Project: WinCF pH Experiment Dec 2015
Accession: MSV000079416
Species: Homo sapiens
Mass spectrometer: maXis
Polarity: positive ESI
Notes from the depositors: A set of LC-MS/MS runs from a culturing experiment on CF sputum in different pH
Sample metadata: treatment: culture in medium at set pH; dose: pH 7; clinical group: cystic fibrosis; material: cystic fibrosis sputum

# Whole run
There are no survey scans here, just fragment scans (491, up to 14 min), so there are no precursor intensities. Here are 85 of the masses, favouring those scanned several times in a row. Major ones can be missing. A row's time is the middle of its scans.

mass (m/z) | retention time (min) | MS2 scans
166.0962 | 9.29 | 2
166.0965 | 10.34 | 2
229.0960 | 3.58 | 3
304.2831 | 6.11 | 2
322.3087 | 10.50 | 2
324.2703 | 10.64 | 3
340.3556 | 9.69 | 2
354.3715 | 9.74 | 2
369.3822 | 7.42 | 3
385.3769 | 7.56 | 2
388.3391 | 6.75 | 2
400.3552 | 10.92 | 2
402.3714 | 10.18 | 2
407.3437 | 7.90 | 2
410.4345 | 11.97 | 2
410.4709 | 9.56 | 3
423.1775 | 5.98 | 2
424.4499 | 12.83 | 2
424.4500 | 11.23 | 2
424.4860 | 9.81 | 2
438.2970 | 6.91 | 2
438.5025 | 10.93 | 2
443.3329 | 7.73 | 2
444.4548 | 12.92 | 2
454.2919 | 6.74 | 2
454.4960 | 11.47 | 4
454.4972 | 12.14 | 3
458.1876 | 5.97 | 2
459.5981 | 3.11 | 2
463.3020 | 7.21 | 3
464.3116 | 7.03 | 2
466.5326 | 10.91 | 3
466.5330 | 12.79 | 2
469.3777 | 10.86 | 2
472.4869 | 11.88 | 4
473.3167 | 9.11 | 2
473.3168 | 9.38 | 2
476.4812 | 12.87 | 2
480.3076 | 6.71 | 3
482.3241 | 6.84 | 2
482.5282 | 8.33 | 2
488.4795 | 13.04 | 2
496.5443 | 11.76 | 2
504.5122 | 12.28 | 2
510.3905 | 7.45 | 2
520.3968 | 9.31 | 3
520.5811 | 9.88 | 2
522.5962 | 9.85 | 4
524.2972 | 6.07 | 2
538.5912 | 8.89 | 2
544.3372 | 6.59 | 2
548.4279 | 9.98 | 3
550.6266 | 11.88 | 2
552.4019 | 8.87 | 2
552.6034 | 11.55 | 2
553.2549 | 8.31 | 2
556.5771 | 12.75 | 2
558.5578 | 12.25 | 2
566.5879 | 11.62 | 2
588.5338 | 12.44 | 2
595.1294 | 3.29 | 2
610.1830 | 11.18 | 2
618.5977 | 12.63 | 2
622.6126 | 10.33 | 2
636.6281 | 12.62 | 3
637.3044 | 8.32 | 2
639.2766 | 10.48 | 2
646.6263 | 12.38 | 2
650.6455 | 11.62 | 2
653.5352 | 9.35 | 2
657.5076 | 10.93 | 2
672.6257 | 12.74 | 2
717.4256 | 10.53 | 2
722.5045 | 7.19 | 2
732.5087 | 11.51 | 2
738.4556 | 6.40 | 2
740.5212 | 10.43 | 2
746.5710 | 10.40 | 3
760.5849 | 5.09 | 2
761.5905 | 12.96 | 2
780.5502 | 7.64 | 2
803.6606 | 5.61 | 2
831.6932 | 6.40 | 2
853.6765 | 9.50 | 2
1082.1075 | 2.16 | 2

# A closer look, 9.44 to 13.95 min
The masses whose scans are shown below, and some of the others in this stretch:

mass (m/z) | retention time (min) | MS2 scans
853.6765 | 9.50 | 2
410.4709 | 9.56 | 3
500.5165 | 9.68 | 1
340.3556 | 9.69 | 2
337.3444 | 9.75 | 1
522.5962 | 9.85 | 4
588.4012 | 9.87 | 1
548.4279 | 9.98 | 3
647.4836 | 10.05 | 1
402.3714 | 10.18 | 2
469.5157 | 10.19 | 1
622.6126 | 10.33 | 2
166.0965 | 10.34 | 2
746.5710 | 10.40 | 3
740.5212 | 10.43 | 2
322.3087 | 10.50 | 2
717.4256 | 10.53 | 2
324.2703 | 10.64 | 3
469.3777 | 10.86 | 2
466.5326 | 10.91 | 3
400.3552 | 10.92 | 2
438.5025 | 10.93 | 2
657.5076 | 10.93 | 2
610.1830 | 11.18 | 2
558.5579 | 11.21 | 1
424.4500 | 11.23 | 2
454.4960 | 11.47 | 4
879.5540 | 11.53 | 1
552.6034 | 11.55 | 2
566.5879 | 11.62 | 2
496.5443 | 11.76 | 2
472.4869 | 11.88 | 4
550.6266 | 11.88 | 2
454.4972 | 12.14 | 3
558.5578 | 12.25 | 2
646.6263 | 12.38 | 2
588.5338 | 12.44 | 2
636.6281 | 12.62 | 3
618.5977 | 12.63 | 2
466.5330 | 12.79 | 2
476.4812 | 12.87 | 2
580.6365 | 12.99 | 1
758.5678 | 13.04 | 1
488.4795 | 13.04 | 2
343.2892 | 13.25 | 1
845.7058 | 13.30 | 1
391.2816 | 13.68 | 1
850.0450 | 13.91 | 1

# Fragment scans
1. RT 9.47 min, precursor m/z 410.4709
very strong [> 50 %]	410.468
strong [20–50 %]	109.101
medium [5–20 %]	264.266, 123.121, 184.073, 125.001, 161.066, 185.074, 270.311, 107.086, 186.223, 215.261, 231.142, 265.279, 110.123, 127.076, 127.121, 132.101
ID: Small ions: 109.101 C8H13+, 107.086 C8H11+.

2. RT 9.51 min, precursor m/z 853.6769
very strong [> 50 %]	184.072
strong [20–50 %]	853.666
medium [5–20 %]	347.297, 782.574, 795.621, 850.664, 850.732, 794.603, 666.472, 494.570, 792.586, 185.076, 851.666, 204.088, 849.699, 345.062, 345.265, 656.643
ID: Best ion formula, uncertain: C49H94N2O7P+.
Peaks: 184.072 C5H15NO4P+ | 666.472 C37H67N2O6P+• | 794.603 C46H85NO7P+ (C3H9N lost) | 795.621 C47H88O7P+ (C2H6N2 lost) | 853.666 C49H94N2O7P+ (precursor)

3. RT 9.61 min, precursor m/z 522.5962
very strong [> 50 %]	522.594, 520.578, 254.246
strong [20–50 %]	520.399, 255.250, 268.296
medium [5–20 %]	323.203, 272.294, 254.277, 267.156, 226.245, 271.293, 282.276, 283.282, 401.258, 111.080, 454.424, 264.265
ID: Best ion formula, uncertain: C36H76N+.

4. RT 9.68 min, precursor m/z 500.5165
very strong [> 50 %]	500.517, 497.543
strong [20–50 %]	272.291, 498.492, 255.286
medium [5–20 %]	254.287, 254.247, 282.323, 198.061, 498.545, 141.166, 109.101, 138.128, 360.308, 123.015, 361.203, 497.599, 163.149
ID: Small ions: 138.128 C9H16N+, 109.101 C8H13+.

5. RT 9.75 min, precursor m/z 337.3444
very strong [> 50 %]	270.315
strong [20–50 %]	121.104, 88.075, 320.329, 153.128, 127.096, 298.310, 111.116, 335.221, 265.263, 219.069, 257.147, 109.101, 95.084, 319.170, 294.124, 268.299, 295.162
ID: Best ion formula, uncertain: C23H45O+. Another ion of the same compound would help confirm this. Some main peaks are unassigned, so the spectrum may be mixed.

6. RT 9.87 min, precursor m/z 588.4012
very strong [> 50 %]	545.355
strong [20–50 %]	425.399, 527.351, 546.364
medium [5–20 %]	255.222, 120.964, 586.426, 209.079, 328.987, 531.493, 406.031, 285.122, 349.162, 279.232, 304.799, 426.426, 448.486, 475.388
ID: Candidate ion formulas, none certain: C31H59NO7P+ 0.11.

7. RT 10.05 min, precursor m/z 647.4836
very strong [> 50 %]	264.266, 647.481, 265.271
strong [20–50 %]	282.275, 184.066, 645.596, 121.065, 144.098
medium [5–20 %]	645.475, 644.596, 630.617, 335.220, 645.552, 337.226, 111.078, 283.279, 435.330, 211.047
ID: Small ions: 121.065 C8H9O+.

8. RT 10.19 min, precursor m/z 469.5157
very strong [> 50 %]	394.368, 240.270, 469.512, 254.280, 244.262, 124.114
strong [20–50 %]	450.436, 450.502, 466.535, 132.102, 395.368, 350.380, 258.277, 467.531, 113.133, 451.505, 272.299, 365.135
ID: Losses from the precursor: H2O to 451.505. Small ions: 132.102 C6H14NO2+, 113.133 C8H17+.

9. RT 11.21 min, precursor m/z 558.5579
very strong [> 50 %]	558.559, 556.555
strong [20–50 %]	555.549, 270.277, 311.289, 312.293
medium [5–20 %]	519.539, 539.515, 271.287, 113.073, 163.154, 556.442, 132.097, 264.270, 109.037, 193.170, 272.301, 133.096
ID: Small ions: 163.154 C6H19N4O+, 133.096 C5H13N2O2+.

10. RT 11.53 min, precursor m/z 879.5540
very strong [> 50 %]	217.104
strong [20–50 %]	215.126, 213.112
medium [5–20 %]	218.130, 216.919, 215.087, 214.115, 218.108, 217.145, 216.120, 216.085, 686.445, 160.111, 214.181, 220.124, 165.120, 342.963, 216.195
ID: Small ions: 160.111 C11H14N+.

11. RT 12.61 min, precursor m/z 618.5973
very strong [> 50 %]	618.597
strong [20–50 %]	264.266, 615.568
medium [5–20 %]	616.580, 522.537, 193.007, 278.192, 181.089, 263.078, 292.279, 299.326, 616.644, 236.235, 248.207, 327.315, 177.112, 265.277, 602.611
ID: Candidate ion formulas, none certain: C44H76N+ 0.13.

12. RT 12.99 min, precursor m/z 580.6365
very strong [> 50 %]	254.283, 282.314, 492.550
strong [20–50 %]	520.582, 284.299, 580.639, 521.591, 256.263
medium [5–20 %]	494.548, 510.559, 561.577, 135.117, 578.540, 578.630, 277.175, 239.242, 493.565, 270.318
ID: Best ion formula, uncertain: C39H82NO+.

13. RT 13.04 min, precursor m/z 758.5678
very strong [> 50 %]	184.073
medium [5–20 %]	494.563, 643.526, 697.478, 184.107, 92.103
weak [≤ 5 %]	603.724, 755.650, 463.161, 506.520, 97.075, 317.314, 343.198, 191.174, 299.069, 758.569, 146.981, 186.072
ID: Lipid PC 34:2 (C42H80NO8P, [M+H]+); chains and positions are not fixed. (p = 0.92).
Peaks: 184.073 C5H15NO4P+ | 494.563 C34H72N+ | 643.526 C41H71O5+ | 758.569 C42H81NO8P+ (precursor)

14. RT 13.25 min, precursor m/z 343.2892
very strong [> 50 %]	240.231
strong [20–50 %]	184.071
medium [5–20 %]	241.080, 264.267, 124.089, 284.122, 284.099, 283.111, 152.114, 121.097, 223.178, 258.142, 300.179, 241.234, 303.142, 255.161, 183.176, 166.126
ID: Unassigned.

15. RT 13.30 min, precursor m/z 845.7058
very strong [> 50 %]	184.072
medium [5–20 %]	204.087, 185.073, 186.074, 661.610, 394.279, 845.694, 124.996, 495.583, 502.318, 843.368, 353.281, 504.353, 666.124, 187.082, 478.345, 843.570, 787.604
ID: C48H98N2O7P+; most likely C48H94NO7P as [M+NH4]+. No structure assigned. (p = 0.74). Class: Glycerophospholipids.
Peaks: 184.072 C5H15NO4P+ | 204.087 C11H12N2O2+•

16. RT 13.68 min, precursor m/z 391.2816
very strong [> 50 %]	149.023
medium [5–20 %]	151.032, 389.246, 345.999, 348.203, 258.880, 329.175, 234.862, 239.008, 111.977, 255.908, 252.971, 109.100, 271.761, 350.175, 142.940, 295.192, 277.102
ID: Ion formula C24H39O4+; adduct and structure open. Some main peaks are unassigned, so the spectrum may be mixed.

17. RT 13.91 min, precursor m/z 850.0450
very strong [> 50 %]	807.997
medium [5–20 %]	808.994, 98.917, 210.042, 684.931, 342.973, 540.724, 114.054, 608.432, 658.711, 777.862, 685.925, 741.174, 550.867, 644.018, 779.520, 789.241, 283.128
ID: Losses from the precursor: C3H6 to 807.997. Small ions: 114.054 C5H8NO2+.

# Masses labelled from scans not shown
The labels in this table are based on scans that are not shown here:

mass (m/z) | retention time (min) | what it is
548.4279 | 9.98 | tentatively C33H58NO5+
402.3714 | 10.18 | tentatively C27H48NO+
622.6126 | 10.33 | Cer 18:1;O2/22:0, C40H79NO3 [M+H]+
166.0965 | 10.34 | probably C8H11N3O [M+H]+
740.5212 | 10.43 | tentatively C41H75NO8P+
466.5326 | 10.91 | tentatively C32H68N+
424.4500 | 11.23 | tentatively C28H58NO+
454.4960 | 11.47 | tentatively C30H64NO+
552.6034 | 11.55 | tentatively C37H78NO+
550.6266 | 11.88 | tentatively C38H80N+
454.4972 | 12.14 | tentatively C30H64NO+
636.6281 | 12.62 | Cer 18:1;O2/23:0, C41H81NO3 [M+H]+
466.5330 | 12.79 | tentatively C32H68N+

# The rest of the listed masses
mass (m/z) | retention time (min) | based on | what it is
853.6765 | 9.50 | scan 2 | tentatively C49H94N2O7P+
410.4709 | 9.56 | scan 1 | not assigned
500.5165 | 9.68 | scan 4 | not assigned
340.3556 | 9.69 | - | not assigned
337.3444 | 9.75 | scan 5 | tentatively C23H45O+ (the spectrum may be mixed)
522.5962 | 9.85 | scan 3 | tentatively C36H76N+
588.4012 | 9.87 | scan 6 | not assigned
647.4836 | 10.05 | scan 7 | not assigned
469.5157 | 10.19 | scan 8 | not assigned
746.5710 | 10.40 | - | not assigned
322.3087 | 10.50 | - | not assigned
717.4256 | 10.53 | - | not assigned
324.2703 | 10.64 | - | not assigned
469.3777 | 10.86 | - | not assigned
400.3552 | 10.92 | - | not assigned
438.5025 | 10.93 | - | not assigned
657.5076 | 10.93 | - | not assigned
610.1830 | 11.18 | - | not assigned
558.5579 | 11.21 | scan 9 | not assigned
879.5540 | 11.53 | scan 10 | not assigned
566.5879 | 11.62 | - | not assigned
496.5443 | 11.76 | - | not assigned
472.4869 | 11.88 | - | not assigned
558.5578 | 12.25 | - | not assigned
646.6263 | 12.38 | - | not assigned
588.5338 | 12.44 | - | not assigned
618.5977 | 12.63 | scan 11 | not assigned
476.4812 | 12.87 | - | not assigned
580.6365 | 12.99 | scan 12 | tentatively C39H82NO+
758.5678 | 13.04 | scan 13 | PC 34:2, C42H80NO8P [M+H]+
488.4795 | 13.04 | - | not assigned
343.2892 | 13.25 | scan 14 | not assigned
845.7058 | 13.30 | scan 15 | probably C48H94NO7P [M+NH4]+
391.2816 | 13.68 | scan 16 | probably C24H39O4+ (the spectrum may be mixed)
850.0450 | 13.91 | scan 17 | not assigned